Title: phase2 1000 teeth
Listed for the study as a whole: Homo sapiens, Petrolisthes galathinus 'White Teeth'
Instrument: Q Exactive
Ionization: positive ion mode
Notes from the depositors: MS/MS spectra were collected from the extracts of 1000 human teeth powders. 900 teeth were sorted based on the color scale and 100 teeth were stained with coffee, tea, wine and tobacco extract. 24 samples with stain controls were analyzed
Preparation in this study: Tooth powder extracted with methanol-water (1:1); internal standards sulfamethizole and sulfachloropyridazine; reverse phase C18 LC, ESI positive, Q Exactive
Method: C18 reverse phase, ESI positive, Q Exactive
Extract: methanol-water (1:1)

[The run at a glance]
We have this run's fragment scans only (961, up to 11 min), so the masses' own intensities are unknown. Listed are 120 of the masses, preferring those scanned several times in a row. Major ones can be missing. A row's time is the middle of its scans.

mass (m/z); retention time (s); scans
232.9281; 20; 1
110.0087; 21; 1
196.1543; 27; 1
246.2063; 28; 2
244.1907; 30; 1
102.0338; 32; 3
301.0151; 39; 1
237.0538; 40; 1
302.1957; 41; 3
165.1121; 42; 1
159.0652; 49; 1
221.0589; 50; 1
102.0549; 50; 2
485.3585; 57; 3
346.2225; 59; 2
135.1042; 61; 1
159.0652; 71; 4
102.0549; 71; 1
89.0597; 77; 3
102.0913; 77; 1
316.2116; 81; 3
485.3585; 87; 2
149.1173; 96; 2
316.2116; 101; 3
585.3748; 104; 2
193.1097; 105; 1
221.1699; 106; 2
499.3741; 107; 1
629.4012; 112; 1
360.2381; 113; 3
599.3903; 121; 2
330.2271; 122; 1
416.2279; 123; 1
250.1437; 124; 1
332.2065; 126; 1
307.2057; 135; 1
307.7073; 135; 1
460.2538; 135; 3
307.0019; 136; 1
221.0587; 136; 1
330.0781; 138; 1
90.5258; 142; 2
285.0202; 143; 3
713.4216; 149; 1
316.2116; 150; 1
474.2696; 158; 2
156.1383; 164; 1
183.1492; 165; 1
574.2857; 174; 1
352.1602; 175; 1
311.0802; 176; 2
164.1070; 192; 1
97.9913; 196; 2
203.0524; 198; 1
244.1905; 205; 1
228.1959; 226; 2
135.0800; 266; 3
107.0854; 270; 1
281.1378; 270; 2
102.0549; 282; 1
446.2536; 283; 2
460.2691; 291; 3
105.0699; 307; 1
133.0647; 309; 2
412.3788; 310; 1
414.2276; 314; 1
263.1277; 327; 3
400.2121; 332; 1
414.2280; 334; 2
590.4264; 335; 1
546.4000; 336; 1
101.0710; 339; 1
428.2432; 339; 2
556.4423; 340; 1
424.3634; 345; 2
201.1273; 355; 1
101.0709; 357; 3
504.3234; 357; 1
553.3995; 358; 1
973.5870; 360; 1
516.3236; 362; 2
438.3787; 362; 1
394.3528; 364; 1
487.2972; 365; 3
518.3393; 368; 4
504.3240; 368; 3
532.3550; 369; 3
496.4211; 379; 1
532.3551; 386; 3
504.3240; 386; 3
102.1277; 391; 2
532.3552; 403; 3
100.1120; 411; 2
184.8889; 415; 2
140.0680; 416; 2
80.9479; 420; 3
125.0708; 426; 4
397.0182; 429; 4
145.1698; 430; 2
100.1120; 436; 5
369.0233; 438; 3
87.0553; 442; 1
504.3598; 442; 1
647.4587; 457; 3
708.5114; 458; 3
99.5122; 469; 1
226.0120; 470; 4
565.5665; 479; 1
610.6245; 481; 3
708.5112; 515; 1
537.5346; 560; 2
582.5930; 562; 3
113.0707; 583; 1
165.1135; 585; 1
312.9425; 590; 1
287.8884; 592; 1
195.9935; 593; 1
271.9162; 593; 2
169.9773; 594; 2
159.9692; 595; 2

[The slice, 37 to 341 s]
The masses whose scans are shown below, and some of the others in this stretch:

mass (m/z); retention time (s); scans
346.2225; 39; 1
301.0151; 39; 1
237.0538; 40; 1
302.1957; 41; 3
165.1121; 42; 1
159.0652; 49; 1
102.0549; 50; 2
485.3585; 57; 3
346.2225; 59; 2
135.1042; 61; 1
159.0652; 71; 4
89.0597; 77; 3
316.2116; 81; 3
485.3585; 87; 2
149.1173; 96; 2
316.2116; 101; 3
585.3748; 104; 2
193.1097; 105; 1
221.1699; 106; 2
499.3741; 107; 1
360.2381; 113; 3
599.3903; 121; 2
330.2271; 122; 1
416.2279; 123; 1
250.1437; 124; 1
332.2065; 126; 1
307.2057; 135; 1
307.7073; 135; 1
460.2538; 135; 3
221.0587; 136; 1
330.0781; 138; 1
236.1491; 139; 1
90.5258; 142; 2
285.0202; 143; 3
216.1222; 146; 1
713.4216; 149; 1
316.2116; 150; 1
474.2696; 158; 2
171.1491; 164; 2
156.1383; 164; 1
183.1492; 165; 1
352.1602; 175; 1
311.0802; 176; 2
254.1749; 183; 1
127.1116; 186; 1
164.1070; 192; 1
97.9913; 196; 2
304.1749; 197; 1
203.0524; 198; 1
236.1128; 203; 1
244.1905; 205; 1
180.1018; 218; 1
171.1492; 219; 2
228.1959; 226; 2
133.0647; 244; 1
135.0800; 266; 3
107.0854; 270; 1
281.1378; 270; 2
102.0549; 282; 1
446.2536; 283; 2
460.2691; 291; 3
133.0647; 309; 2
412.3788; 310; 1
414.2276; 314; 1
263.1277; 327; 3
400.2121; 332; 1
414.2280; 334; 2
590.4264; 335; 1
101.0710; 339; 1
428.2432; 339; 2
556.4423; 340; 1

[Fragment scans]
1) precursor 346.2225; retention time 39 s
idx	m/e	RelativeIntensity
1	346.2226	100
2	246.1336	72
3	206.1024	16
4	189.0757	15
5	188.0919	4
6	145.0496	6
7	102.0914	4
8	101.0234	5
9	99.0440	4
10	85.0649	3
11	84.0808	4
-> Assigned ions: 246.1336 C11H20NO5+, 206.1024 C8H16NO5+, 189.0757 C8H13O5+, 145.0496 C6H9O4+, 102.0914 C5H12NO+, 101.0234 C4H5O3+. Ion C17H32NO6+, likely [M+H]+ of C17H31NO6; structure open. Estimated probability 0.98.
Possible structures for C17H31NO6 [M+H]+ (probability):
CC1(C)CC(O)CC(C)(C)N1CCOC(=O)CCC(=O)OCCO (in silico), p=0.16
COC(=O)CC(OCCN1C(C)(C)CC(O)CC1(C)C)C(=O)OC, p=0.05
not listed, p=0.79

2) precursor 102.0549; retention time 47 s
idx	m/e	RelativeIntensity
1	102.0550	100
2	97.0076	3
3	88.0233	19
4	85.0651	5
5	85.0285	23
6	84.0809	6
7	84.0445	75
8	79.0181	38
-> Assigned product ions: 85.0285 C4H5O2+, 84.0445 C4H6NO+. Ion C4H8NO2+, likely [M+H]+ of C4H7NO2; structure open. Estimated probability 0.99.
Possible structures (probability):
.gamma.-Amino-.beta.-hydroxybutyric acid, NCC(O)CC(=O)O as [M+H-H2O]+, p=0.19
4-aminobut-2-enoic acid, NCC=CC(=O)O as [M+H]+, p=0.04
3-iminobutanoic acid, CC(=N)CC(=O)O as [M+H]+, p=0.03
not listed, p=0.74

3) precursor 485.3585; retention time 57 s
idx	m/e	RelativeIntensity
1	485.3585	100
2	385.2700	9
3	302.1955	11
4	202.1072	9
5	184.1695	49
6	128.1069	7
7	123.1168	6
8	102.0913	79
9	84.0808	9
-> Assigned product ions: 302.1955 C15H28NO5+, 184.1695 C11H22NO+, 102.0913 C5H12NO+. Ion C26H49N2O6+, likely [M+H]+ of C26H48N2O6; structure open. Estimated probability 0.98. Likely class: Piperidines.
Possible structures for C26H48N2O6 [M+H]+ (probability):
CC1(C)CC(OC(=O)CCC(=O)OC2CC(C)(C)N(CCO)C(C)(C)C2)CC(C)(C)N1CCO, p=0.49
CCON1C(C)(C)CC(OC(=O)CCC(=O)OC2CC(C)(C)N(OCC)C(C)(C)C2)CC1(C)C, p=0.05
not listed, p=0.46

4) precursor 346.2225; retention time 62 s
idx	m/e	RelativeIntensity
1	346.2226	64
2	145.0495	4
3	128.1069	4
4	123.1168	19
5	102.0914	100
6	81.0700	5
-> Assigned product ions: 145.0495 C6H9O4+, 128.1069 C7H14NO+, 123.1168 C9H15+, 102.0914 C5H12NO+, 81.0700 C6H9+. Ion C17H32NO6+, likely [M+H]+ of C17H31NO6; structure open. Estimated probability 0.99.
Possible structures for C17H31NO6 [M+H]+ (probability):
CC1(C)CC(OC(=O)CCC(=O)OCCO)CC(C)(C)N1CCO (in silico), p=0.16
CC1(C)CC(OCCOC(=O)CCC(=O)O)CC(C)(C)N1CCO (in silico), p=0.05
not listed, p=0.79

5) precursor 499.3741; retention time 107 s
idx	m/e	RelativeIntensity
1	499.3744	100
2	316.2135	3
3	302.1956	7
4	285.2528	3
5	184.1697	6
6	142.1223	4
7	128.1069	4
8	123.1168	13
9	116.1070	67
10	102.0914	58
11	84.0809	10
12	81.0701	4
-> Ion C27H51N2O6+, likely [M+H]+ of C27H50N2O6; structure open. Estimated probability 0.97.

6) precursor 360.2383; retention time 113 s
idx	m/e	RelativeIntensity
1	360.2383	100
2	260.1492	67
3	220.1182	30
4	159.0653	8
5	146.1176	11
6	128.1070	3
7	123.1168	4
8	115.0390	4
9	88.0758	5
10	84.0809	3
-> Ion C18H34NO6+, likely [M+H]+ of C18H33NO6; structure open. Estimated probability 0.97.
Possible structures for C18H33NO6 [M+H]+ (probability):
COC(=O)CCC(=O)OCCOCCN1C(C)(C)CC(O)CC1(C)C (in silico), p=0.13
COC(=O)CCC(=O)OC1CC(C)(C)N(OCC(C)(C)O)C(C)(C)C1, p=0.07
not listed, p=0.80

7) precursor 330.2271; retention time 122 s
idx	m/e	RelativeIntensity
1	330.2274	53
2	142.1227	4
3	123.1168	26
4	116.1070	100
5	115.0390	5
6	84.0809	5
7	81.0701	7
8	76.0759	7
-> Fragment formulas: 123.1168 C9H15+, 116.1070 C6H14NO+. Ion C17H32NO5+, likely [M+H]+ of C17H31NO5; structure open. Estimated probability 0.97.
Possible structures for C17H31NO5 [M+H]+ (probability):
COCCN1C(C)(C)CC(OC(=O)CCCC(=O)O)CC1(C)C (in silico), p=0.09
COCCN1C(C)(C)CC(OC(=O)CCC(=O)OC)CC1(C)C (in silico), p=0.06
not listed, p=0.85

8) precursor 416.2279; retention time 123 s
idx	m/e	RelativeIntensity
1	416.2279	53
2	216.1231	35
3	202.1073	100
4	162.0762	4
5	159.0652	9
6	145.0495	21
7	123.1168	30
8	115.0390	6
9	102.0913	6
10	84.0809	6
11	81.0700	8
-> Assigned ions: 216.1231 C10H18NO4+, 202.1073 C9H16NO4+, 123.1168 C9H15+. Ion C20H34NO8+, likely [M+H]+ of C20H33NO8; structure open. Estimated probability 0.95.
Possible structures for C20H33NO8 [M+H]+ (probability):
COC(=O)CCC(=O)OC1CC(C)(C)N(CCOC(=O)CCC(=O)O)C(C)(C)C1 (in silico), p=0.21
not listed, p=0.79

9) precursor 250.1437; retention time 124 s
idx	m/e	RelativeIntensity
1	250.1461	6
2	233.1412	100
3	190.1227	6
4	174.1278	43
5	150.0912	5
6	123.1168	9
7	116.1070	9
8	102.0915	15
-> Fragments: 174.1278 C12H16N+, 102.0915 C5H12NO+. Composition C14H20NO3+; not identified further. Estimated probability 0.99.

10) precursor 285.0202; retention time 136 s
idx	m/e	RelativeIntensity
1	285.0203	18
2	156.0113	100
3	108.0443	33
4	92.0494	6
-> Fragment formulas: 156.0113 C6H6NO2S+, 108.0443 C6H6NO+, 92.0494 C6H6N+. C10H9ClN4O2S, seen as [M+H]+. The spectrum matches Sulfachloropyridazine, Nc1ccc(S(=O)(=O)Nc2ccc(Cl)nn2)cc1 (MSI level 2).

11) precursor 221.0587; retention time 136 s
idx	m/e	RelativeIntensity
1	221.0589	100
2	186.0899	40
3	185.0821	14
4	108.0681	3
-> Ion C10H10ClN4+, likely [M+H]+ of C10H9ClN4; structure open. Estimated probability 0.98.
Possible structures for C10H9ClN4 [M+H]+ (probability):
4-N-(6-chloropyridazin-3-yl)benzene-1,4-diamine, Nc1ccc(Nc2ccc(Cl)nn2)cc1, p=0.23
4-N-(5-chloropyrimidin-2-yl)benzene-1,4-diamine, Nc1ccc(Nc2ncc(Cl)cn2)cc1, p=0.04
Nc1ccc(Nc2nccc(Cl)n2)cc1 (in silico), p=0.03
not listed, p=0.70

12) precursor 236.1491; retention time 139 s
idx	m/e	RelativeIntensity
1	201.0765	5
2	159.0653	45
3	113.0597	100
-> Fragment formulas: 159.0653 C7H11O4+, 113.0597 C6H9O2+. Composition C10H22NO5+; not identified further. Estimated probability 0.91.

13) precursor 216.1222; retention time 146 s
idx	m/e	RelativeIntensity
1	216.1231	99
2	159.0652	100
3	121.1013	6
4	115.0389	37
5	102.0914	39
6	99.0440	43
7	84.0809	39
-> Fragments: 159.0652 C7H11O4+, 99.0440 C5H7O2+, 84.0809 C5H10N+. Composition C10H18NO4+; not identified further. Estimated probability 0.99.

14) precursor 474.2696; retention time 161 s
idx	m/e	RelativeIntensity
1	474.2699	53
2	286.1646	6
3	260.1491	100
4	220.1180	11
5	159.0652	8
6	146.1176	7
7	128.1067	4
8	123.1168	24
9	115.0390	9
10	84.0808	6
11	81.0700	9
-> Assigned product ions: 260.1491 C12H22NO5+, 123.1168 C9H15+. Ion C23H40NO9+, likely [M+H]+ of C23H39NO9; structure open. Estimated probability 0.94. Likely class: Carboxylic acids and derivatives.
Possible structures for C23H39NO9 [M+H]+ (probability):
COC(=O)CCC(=O)OCCOCCN1C(C)(C)CC(OC(=O)CCC(=O)OC)CC1(C)C (in silico), p=0.22
not listed, p=0.78

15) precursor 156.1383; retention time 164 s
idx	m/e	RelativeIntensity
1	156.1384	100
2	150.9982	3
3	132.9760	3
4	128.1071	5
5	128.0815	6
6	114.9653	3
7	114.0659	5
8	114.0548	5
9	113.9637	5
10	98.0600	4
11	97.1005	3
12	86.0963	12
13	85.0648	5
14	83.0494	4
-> Fragment formulas: 128.1071 C7H14NO+, 86.0963 C5H12N+, 85.0648 C5H9O+, 83.0494 C5H7O+. Ion C9H18NO+, likely [M+H]+ of C9H17NO; structure open. Estimated probability 0.92.

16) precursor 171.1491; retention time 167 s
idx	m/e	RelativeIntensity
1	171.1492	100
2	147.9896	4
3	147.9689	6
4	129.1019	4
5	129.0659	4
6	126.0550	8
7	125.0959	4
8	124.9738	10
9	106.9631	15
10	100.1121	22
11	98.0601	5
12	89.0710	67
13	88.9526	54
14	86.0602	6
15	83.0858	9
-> Fragments: 100.1121 C6H14N+, 89.0710 C3H9N2O+, 86.0602 C4H8NO+, 83.0858 C6H11+. Ion C9H19N2O+, likely [M+H]+ of C9H18N2O; structure open. Estimated probability 0.94.
Possible structures for C9H18N2O [M+H]+ (probability):
2-amino-N-cyclohexylpropanamide, CC(N)C(=O)NC1CCCCC1, p=0.14
1-Cyclohexyl-3-ethylurea, CCNC(=O)NC1CCCCC1, p=0.06
not listed, p=0.80

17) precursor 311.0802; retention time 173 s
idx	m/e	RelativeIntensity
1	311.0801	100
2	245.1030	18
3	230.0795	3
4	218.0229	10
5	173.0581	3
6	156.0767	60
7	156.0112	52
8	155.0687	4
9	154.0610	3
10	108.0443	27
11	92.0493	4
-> Assigned ions: 245.1030 C12H13N4O2+, 156.0767 C6H10N3O2+, 156.0112 C6H6NO2S+, 108.0443 C6H6NO+. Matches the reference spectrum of Sulfadimethoxine. Formula C12H14N4O4S, ion [M+H]+, structure COc1cc(NS(=O)(=O)c2ccc(N)cc2)nc(OC)n1.

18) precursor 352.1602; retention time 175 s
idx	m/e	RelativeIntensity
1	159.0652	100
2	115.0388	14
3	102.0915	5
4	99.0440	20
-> Assigned product ions: 159.0652 C7H11O4+, 115.0388 C5H7O3+, 99.0440 C5H7O2+. Ion C14H26NO9+, likely [M+NH4]+ of C14H22O9; structure open. Estimated probability 0.99. Likely class: Carboxylic acids and derivatives.
Possible structures for C14H22O9 [M+NH4]+ (probability):
COC(=O)CCC(=O)OCCOCCOC(=O)CCC(=O)OC (in silico), p=0.20
CC(=O)OC(C)C(=O)OCCOCCOC(=O)C(C)OC(C)=O, p=0.07
not listed, p=0.73

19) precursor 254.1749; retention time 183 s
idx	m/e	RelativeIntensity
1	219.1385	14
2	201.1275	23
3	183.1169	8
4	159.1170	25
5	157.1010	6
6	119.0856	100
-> Fragments: 159.1170 C12H15+, 119.0856 C9H11+. Ion C14H24NO3+, likely [M+NH4]+ of C14H20O3; structure open. Estimated probability 0.96.

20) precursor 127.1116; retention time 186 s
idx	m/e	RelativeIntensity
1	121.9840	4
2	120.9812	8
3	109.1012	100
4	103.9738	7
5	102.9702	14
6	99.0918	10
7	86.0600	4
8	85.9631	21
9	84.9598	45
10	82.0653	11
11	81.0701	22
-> Composition C8H15O+; not identified further. Estimated probability 0.99.

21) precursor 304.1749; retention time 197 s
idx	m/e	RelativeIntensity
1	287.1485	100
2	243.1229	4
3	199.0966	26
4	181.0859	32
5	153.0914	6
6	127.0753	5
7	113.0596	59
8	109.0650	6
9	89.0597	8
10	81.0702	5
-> Peaks explained: 287.1485 C14H23O6+, 113.0596 C6H9O2+. Tentative composition C14H26NO6+. Estimated probability 0.62.

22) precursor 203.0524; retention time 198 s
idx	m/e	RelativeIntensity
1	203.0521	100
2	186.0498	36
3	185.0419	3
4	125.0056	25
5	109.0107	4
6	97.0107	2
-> Fragments: 185.0419 C12H9S+, 125.0056 C6H5OS+, 109.0107 C6H5S+. Neutral formula C12H10OS ([M+H]+); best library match Diphenylsulfoxide, SMILES c1cccc(S(=O)c2ccccc2)c1.

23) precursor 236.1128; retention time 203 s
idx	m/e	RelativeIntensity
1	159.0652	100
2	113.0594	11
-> triacetin, CC(=O)OCC(COC(C)=O)OC(C)=O; C9H14O6, [M+NH4]+. No standard was run. Estimated probability 0.91.
Possible structures for C9H14O6 [M+NH4]+ (probability):
triacetin, CC(=O)OCC(COC(C)=O)OC(C)=O, p=0.91
not listed, p=0.09

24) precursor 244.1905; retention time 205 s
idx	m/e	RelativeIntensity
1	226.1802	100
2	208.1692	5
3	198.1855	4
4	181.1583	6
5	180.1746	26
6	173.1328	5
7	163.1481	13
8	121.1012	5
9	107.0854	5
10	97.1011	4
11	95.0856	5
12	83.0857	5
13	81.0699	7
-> Assigned product ions: 226.1802 C13H24NO2+, 180.1746 C12H22N+. Ion C13H26NO3+, likely [M+H]+ of C13H25NO3; structure open. Estimated probability 0.99.
Possible structures for C13H25NO3 [M+H]+ (probability):
13-amino-13-oxotridecanoic acid, NC(=O)CCCCCCCCCCCC(=O)O (in silico), p=0.21
not listed, p=0.79

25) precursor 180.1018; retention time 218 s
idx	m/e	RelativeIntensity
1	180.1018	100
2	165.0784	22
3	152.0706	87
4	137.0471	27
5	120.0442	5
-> Assigned product ions: 152.0706 C8H10NO2+, 120.0442 C7H6NO+. Composition C10H14NO2+; not identified further. Estimated probability 1.00.

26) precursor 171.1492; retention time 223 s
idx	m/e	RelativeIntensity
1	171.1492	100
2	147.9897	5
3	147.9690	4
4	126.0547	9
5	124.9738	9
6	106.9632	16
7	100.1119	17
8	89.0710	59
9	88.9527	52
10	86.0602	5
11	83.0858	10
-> Fragment formulas: 100.1119 C6H14N+, 89.0710 C3H9N2O+, 83.0858 C6H11+. Ion C9H19N2O+, likely [M+H]+ of C9H18N2O; structure open. Estimated probability 0.95.
Possible structures for C9H18N2O [M+H]+ (probability):
2-amino-N-cyclohexylpropanamide, CC(N)C(=O)NC1CCCCC1, p=0.14
1-Cyclohexyl-3-ethylurea, CCNC(=O)NC1CCCCC1, p=0.06
not listed, p=0.80

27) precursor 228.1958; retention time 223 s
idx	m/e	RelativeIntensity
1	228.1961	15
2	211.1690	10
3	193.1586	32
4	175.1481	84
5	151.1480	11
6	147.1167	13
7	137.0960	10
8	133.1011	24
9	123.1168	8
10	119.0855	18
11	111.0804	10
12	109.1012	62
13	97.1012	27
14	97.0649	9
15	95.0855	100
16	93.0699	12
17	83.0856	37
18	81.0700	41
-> Fragment formulas: 175.1481 C13H19+, 109.1012 C8H13+, 95.0855 C7H11+. Composition C13H26NO2+; not identified further. Estimated probability 1.00. Likely class: Fatty Acyls.

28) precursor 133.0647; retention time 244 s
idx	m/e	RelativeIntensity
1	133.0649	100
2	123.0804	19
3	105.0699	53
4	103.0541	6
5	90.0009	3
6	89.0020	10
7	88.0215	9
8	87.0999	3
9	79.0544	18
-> Fragments: 105.0699 C8H9+, 103.0541 C8H7+, 79.0544 C6H7+. Composition C9H9O+; not identified further. Estimated probability 1.00.

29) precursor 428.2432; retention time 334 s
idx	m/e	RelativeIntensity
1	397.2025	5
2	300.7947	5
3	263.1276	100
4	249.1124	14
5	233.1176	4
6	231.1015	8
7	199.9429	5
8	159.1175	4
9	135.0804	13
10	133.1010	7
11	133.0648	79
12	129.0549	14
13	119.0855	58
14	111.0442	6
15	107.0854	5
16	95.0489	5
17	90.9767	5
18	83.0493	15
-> Fragment formulas: 263.1276 C15H19O4+, 133.0648 C9H9O+, 119.0855 C9H11+. Tentative composition C25H34NO5+. Estimated probability 0.75.

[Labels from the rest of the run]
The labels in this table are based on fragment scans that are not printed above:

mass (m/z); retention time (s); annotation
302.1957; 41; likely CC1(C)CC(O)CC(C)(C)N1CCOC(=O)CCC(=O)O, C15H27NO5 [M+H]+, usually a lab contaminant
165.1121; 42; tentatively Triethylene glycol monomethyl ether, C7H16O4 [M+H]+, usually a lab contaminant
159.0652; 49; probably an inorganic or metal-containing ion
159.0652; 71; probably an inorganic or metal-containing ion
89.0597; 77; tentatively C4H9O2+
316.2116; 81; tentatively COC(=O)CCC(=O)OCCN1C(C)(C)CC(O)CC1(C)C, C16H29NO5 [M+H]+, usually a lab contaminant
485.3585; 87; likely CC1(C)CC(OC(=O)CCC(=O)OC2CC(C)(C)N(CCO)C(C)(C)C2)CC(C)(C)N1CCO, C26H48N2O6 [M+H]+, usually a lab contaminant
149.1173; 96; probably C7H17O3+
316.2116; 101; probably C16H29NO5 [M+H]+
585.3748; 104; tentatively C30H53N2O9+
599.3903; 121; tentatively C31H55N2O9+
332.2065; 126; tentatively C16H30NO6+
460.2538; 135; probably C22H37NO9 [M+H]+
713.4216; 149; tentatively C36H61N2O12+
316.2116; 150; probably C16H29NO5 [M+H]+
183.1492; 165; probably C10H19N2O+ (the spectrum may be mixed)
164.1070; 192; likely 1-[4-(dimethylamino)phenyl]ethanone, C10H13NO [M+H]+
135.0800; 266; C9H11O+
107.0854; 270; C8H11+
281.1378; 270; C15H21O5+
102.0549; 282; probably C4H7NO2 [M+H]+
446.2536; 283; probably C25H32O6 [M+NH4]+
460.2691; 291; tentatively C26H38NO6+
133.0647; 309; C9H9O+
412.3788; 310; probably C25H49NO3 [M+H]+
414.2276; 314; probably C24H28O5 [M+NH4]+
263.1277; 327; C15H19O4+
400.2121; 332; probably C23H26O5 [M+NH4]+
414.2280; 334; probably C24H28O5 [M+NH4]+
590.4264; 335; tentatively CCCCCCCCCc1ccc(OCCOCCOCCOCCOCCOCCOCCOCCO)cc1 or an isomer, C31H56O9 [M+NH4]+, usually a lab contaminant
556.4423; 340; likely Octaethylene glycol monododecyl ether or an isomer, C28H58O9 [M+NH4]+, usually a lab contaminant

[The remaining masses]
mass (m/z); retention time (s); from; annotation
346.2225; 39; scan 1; probably C17H31NO6 [M+H]+
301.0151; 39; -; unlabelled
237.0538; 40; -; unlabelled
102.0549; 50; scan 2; probably C4H7NO2 [M+H]+
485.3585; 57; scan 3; probably C26H48N2O6 [M+H]+
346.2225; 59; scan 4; probably C17H31NO6 [M+H]+
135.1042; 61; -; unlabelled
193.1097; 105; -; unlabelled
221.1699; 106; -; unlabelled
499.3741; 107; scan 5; probably C27H50N2O6 [M+H]+
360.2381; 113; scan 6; probably C18H33NO6 [M+H]+
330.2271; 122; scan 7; probably C17H31NO5 [M+H]+
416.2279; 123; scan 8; probably C20H33NO8 [M+H]+
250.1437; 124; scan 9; C14H20NO3+
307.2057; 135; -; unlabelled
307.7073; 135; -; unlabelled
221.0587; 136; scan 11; probably C10H9ClN4 [M+H]+
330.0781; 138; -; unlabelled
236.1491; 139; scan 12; C10H22NO5+
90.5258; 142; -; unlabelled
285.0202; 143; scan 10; putatively Sulfachloropyridazine, C10H9ClN4O2S [M+H]+, often an added standard
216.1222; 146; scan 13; C10H18NO4+
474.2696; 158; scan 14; probably C23H39NO9 [M+H]+
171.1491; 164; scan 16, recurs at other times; probably C9H18N2O [M+H]+ (perhaps background, or a peak's tail)
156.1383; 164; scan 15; probably C9H17NO [M+H]+
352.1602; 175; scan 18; probably C14H22O9 [M+NH4]+
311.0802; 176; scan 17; putatively Sulfadimethoxine, C12H14N4O4S [M+H]+, often an added standard
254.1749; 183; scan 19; probably C14H20O3 [M+NH4]+
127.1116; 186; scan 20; C8H15O+
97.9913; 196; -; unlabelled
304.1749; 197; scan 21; tentatively C14H26NO6+
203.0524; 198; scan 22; putatively Diphenylsulfoxide, C12H10OS [M+H]+, usually a lab contaminant
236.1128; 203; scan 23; triacetin, C9H14O6 [M+NH4]+
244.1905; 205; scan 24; probably C13H25NO3 [M+H]+
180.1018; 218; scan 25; C10H14NO2+
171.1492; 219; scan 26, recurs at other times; probably C9H18N2O [M+H]+ (perhaps background, or a peak's tail)
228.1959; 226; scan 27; C13H26NO2+
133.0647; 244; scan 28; C9H9O+
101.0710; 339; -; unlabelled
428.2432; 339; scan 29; tentatively C25H34NO5+